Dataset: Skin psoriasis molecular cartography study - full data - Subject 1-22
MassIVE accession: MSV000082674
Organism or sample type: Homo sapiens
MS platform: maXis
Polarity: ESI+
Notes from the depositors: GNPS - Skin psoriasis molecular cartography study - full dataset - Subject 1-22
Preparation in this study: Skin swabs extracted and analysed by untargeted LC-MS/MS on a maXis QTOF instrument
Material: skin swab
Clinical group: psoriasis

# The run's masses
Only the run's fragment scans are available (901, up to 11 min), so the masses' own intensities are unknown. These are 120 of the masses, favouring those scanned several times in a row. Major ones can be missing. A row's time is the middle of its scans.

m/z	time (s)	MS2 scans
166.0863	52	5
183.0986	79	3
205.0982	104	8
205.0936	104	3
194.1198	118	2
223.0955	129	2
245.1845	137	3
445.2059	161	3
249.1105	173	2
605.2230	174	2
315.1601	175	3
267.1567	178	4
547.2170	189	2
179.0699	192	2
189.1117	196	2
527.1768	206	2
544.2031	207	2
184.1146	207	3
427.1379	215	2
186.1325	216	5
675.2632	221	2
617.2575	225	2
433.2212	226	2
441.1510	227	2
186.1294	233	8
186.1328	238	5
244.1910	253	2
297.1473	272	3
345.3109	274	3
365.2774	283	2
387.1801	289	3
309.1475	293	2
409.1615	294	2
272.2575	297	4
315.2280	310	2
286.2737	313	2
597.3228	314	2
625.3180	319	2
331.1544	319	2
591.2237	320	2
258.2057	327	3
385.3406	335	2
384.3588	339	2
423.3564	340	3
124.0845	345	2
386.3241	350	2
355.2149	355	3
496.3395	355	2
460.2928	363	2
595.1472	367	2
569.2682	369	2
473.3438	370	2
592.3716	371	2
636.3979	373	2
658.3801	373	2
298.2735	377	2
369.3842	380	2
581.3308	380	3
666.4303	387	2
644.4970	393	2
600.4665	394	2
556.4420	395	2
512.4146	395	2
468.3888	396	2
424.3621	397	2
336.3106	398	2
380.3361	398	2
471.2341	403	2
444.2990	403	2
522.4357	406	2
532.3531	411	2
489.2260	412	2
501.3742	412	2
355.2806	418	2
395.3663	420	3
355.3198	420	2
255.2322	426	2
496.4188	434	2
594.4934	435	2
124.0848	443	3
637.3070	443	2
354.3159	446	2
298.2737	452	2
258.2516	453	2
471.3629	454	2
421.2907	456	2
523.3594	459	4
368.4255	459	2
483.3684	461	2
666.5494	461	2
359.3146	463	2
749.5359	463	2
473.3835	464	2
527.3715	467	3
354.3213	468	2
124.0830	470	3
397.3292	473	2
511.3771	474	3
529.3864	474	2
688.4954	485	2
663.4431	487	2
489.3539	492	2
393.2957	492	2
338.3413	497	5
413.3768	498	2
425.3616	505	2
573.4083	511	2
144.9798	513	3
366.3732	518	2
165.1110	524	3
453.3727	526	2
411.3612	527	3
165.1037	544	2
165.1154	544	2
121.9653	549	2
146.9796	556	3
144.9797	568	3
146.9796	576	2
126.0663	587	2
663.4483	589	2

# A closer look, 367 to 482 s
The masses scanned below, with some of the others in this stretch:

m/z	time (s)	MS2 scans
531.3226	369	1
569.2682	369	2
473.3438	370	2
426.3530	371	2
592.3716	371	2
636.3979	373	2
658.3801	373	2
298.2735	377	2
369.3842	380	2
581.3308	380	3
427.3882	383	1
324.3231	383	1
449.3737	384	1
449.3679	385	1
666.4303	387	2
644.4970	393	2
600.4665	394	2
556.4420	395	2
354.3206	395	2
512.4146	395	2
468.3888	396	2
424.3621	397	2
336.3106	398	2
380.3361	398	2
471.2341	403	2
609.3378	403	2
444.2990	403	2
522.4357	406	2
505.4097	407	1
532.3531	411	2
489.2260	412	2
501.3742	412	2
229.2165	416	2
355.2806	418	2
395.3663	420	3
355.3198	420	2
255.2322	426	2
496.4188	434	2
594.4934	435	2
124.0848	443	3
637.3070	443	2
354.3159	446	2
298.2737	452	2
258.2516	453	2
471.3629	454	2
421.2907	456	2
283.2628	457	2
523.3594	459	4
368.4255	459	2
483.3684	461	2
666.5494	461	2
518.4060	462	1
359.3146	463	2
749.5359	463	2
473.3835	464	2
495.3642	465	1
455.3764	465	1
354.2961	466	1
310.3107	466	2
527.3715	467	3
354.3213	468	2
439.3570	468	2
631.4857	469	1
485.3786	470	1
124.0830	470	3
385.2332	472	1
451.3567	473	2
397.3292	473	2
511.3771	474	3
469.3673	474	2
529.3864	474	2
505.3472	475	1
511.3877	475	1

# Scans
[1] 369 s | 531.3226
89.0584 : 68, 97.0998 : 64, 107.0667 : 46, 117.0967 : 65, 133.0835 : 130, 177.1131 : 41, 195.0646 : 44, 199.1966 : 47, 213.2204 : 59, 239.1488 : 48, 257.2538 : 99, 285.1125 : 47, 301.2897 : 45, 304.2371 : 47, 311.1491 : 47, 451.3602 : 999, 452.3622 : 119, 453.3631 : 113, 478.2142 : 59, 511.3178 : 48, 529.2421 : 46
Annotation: Tentative composition C24H51O10S+. A better scan would help confirm this.
Ranked candidates for C24H50O10S [M+H]+:
  0.29 CCCCCCCCCCCCOCCOCCOCCOCCOCCOCCOS(=O)(=O)O
  0.71 other

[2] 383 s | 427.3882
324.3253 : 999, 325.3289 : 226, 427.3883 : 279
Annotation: [M+H]+ of C25H50N2O3; a weak lead is carboxymethyl-dimethyl-[3-(octadecanoylamino)propyl]azanium, CCCCCCCCCCCCCCCCCC(=O)NCCC[N+](C)(C)CC(=O)[O-] or something close to it.

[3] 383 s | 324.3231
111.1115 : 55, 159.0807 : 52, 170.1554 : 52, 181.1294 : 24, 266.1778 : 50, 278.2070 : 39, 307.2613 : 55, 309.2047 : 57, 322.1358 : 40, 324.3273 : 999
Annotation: Tentative composition C21H42NO+. May be an in-source fragment.

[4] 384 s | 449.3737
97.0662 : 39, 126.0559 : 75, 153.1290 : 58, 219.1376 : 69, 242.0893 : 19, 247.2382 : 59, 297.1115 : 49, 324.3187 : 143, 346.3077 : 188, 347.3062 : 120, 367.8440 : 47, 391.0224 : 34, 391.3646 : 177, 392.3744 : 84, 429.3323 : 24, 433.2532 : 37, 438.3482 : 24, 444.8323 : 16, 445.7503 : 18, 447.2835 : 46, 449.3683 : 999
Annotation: Elutes with scan 2, and the two masses fit one molecule, C25H50N2O3, as [M+H]+ there and [M+Na]+ here. [M+Na]+ of C25H50N2O3; a weak lead is carboxymethyl-dimethyl-[3-(octadecanoylamino)propyl]azanium, CCCCCCCCCCCCCCCCCC(=O)NCCC[N+](C)(C)CC(=O)[O-] or something close to it. Another ion of the same compound would help confirm this.

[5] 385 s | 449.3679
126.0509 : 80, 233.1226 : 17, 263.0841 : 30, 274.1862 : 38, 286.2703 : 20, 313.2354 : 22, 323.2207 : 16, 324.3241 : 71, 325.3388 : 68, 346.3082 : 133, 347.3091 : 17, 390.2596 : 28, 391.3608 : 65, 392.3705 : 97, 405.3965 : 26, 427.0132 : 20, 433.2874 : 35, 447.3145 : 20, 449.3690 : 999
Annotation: Elutes with scan 2, and the two masses fit one molecule, C25H50N2O3, as [M+H]+ there and [M+Na]+ here. That would make the ion C25H50N2NaO3+.

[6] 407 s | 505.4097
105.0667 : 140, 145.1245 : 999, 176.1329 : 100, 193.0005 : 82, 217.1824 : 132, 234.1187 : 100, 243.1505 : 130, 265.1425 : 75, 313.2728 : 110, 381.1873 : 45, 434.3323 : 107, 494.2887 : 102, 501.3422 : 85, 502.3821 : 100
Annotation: Tentative composition C28H57O7+. Some main peaks are unassigned, so the spectrum may be mixed.

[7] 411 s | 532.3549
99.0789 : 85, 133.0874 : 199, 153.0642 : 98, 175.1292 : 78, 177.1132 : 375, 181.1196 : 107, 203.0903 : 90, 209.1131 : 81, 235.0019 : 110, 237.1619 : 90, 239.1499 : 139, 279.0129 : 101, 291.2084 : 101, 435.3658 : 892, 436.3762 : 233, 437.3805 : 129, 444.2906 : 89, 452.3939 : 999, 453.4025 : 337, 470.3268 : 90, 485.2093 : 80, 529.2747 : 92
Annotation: Tentative composition C24H54NO9S+. A better scan would help confirm this.

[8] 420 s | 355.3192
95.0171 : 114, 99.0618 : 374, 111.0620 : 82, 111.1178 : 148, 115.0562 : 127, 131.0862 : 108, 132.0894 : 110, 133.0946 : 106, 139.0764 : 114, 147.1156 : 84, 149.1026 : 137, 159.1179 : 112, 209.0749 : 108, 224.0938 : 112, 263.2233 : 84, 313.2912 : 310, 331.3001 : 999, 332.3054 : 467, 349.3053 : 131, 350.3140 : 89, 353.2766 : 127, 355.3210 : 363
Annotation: Low-mass fragments fit 139.0764 C8H11O2+, 131.0862 C10H11+, 111.1178 C8H15+. No formula scored well. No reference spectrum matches.

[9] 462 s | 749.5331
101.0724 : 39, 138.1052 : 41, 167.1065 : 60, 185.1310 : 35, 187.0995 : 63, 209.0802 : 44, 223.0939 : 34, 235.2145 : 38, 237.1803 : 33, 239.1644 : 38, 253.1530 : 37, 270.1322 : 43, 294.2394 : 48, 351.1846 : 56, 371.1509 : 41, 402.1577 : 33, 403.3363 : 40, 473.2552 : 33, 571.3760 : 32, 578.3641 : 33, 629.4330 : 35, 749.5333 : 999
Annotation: Tentative composition C38H78NaO12+. Another ion of the same compound would help confirm this.

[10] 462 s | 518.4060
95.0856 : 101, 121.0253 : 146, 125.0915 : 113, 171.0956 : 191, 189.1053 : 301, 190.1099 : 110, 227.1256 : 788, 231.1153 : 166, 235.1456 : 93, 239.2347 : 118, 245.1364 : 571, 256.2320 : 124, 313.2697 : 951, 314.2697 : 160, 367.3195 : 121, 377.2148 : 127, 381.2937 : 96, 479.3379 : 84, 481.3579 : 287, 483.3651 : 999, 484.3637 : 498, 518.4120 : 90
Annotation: Tentative composition C28H56NO7+.

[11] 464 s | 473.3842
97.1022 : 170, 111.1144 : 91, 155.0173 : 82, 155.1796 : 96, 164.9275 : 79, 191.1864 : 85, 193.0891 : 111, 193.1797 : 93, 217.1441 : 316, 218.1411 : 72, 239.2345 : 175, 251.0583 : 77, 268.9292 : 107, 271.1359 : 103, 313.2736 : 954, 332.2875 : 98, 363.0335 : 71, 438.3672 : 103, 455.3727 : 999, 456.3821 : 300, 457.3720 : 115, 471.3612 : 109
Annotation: Losses from the precursor: H2O to 455.3727. Tentative composition C27H53O6+.

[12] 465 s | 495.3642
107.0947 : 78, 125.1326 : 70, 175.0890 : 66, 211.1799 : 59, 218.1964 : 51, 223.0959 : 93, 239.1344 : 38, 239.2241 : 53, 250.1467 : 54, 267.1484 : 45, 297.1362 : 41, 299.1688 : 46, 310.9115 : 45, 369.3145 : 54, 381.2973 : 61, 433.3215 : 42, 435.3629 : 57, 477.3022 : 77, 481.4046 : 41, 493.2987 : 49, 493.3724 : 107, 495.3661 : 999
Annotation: Ion formula C27H52NaO6+; adduct and structure open. Another ion of the same compound would help confirm this.

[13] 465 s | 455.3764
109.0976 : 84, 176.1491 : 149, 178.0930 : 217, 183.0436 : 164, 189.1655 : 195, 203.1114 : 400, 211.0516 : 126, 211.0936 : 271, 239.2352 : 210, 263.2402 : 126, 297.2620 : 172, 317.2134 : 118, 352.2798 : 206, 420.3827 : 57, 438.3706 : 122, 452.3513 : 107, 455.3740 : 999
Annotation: Tentative composition C27H51O5+. Another ion of the same compound would help confirm this.

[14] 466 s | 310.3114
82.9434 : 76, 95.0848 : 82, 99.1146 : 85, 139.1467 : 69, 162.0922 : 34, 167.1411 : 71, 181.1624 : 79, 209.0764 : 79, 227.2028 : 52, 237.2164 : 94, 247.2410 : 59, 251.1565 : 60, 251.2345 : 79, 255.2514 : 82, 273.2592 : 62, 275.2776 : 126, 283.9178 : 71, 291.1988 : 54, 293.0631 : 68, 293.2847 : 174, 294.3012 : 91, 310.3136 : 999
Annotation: Losses from the precursor: NH3 to 293.2847. No formula scored well. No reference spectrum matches.

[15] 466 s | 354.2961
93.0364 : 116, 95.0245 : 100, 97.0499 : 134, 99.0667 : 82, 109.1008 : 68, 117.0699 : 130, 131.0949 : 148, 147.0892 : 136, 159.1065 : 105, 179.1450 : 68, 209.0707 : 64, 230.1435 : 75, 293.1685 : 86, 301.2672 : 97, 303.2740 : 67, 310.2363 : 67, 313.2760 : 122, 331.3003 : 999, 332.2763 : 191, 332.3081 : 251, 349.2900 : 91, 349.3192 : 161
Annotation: Low-mass fragments fit 117.0699 C9H9+, 109.1008 C8H13+, 97.0499 C3H5N4+. No formula scored well. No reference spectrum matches.

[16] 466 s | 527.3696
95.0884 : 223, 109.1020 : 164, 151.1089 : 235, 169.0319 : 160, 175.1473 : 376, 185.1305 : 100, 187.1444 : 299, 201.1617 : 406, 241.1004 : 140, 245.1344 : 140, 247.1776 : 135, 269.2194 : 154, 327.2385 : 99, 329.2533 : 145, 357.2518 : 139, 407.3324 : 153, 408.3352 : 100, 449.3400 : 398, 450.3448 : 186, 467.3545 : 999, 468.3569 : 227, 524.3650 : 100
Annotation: Ion formula C33H51O5+; adduct and structure open. A better scan would help confirm this.

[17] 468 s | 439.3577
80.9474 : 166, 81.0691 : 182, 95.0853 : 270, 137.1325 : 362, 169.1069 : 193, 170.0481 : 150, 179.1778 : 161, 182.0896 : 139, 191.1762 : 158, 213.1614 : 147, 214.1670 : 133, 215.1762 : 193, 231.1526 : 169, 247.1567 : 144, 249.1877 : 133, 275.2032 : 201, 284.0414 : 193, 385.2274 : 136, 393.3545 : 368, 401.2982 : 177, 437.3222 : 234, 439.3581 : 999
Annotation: Losses from the precursor: CH2O2 to 393.3545. Ion formula C30H47O2+; adduct and structure open. Some main peaks are unassigned, so the spectrum may be mixed.

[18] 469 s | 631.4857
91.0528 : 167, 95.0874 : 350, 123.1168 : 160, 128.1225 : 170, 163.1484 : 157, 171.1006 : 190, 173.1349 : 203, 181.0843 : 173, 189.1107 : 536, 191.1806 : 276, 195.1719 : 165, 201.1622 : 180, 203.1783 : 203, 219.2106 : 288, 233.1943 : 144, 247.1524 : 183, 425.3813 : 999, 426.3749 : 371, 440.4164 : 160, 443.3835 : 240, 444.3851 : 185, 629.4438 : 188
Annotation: Low-mass fragments fit 163.1484 C12H19+, 123.1168 C9H15+. No formula scored well. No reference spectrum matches.

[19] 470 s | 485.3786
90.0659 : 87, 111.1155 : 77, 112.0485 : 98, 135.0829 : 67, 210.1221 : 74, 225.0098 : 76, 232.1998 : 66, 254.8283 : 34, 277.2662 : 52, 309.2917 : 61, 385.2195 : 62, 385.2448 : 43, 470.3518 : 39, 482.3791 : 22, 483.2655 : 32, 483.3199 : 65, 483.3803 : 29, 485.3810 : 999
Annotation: Tentative composition C26H54NaO6+. Another ion of the same compound would help confirm this.

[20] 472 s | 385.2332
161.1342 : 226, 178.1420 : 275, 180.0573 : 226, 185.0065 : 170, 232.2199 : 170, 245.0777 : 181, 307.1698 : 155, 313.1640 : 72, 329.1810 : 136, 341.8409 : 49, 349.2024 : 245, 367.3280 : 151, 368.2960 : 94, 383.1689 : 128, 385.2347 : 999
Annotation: Tentative composition C22H34NaO4+. A better scan would help confirm this.

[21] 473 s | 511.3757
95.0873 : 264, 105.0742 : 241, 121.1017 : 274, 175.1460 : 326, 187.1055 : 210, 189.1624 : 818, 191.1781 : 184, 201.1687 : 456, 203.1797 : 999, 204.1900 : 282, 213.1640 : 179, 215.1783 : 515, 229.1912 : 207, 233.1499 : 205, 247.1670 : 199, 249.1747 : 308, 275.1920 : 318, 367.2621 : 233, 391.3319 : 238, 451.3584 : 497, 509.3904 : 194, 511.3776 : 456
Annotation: Fragment formulas: 215.1783 C16H23+, 203.1797 C15H23+, 189.1624 C14H21+. Ion formula C33H51O4+; adduct and structure open. Some main peaks are unassigned, so the spectrum may be mixed.

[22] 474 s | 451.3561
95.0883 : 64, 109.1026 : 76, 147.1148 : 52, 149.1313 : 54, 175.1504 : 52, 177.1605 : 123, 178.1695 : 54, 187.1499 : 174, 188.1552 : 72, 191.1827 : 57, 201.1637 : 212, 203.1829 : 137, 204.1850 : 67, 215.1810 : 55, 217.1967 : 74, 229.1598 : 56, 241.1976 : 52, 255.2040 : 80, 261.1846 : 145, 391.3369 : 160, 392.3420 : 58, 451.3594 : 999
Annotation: Losses from the precursor: C2H4O2 to 391.3369. Ion formula C31H47O2+; adduct and structure open. A better scan would help confirm this.

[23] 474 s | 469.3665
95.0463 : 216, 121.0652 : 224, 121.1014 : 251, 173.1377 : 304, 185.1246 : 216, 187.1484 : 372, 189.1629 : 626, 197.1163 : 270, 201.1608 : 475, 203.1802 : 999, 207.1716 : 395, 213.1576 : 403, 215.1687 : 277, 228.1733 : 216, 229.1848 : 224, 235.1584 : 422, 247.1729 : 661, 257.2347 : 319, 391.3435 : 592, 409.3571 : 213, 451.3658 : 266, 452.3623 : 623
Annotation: Low-mass fragments fit 121.1014 C9H13+. No formula scored well. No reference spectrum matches.

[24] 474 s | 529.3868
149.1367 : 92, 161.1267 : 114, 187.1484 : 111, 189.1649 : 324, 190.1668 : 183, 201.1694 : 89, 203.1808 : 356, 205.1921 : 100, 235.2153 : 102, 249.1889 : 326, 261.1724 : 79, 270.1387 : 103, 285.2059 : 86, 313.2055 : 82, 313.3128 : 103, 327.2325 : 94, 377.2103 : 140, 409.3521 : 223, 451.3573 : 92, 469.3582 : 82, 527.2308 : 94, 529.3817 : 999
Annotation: No formula scored well. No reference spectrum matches.

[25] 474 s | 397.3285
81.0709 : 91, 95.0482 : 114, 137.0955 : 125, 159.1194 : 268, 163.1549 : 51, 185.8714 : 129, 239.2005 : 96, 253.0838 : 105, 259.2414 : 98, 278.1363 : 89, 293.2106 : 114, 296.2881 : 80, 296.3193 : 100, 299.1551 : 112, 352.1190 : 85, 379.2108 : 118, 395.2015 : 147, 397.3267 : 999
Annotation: Ion formula C22H46NaO4+; adduct and structure open. Another ion of the same compound would help confirm this.

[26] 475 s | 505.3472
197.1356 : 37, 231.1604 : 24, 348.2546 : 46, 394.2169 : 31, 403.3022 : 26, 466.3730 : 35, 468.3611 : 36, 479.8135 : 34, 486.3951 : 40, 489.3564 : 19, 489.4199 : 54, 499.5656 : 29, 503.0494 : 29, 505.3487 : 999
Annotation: Tentative composition C28H50NaO6+. Another ion of the same compound would help confirm this.

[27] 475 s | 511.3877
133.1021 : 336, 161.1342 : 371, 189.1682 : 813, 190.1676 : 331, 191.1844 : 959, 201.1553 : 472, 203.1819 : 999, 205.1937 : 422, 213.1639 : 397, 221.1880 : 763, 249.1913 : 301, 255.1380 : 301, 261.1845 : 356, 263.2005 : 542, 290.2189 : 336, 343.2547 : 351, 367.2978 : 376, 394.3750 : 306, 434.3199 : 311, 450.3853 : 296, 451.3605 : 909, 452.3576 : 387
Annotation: Low-mass fragments fit 133.1021 C10H13+. No formula scored well. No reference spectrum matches.

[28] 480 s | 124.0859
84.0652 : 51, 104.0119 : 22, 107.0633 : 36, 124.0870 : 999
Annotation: Tentative composition C6H10N3+. A better scan would help confirm this.

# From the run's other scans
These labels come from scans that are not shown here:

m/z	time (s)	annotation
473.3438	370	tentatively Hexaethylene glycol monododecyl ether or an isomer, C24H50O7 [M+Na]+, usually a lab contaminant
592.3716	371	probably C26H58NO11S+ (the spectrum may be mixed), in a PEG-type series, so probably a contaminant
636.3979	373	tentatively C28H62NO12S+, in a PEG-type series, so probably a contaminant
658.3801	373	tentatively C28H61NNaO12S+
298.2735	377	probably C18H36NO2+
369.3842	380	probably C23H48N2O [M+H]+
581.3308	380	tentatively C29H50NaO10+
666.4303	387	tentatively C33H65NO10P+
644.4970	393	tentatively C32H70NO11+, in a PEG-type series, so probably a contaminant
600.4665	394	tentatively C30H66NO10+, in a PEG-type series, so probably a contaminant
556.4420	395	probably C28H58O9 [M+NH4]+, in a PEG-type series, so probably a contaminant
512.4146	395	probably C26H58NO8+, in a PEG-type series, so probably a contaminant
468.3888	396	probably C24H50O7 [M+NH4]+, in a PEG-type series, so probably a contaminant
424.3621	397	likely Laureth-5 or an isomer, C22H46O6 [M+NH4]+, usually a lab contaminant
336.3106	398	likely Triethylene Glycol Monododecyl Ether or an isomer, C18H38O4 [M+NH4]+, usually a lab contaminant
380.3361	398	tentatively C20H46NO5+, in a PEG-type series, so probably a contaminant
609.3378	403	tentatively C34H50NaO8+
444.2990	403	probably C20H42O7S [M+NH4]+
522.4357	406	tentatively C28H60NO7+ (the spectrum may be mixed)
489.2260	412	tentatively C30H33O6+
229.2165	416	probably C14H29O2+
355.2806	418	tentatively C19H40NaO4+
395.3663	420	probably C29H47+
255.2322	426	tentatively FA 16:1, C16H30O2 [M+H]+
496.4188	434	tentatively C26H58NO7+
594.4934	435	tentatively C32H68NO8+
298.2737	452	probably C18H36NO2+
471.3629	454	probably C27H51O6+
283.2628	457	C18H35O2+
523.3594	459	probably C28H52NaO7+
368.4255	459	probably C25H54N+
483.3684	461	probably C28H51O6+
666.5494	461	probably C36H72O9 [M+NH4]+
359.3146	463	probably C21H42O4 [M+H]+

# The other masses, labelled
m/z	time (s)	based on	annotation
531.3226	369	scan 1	tentatively C24H51O10S+
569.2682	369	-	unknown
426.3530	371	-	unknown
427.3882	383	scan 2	tentatively carboxymethyl-dimethyl-[3-(octadecanoylamino)propyl]azanium or an isomer, C25H50N2O3 [M+H]+, usually a lab contaminant
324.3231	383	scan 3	tentatively C21H42NO+
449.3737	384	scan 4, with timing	probably [M+Na]+ of the molecule that gives 427.3882 (C25H50N2O3), usually a lab contaminant
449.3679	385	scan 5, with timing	probably [M+Na]+ of the molecule that gives 427.3882 (C25H50N2O3), usually a lab contaminant
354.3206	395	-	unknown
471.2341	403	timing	probably [M+2Na-H]+ of the molecule that gives 444.2990 (C20H42O7S)
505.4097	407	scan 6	tentatively C28H57O7+ (the spectrum may be mixed)
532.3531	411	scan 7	tentatively C24H54NO9S+
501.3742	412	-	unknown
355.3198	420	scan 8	unknown
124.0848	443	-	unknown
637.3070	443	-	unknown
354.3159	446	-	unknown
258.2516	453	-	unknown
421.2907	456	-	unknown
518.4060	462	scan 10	tentatively C28H56NO7+
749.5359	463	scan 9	tentatively C38H78NaO12+
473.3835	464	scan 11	tentatively C27H53O6+
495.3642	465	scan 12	probably C27H52NaO6+
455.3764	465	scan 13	tentatively C27H51O5+
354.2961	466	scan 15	unknown
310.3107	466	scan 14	unknown
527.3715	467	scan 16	probably C33H51O5+
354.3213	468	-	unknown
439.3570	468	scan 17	probably C30H47O2+ (the spectrum may be mixed)
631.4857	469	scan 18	unknown
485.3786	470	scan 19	tentatively C26H54NaO6+
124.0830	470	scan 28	tentatively C6H10N3+
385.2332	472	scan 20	tentatively C22H34NaO4+
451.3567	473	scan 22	probably C31H47O2+
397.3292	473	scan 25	probably C22H46NaO4+
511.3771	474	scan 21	probably C33H51O4+ (the spectrum may be mixed)
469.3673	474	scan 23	unknown
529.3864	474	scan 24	unknown
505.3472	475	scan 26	tentatively C28H50NaO6+
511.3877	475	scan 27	unknown

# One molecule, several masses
- At 383 s, 3 masses probably come from one molecule, tentatively carboxymethyl-dimethyl-[3-(octadecanoylamino)propyl]azanium or an isomer (C25H50N2O3), usually a lab contaminant: 427.3882 [M+H]+, 449.3679 [M+Na]+ and 449.3737 [M+Na]+.
- At 403 s, 2 masses probably come from one molecule, C20H42O7S: 444.2990 [M+NH4]+ and 471.2341 [M+2Na-H]+.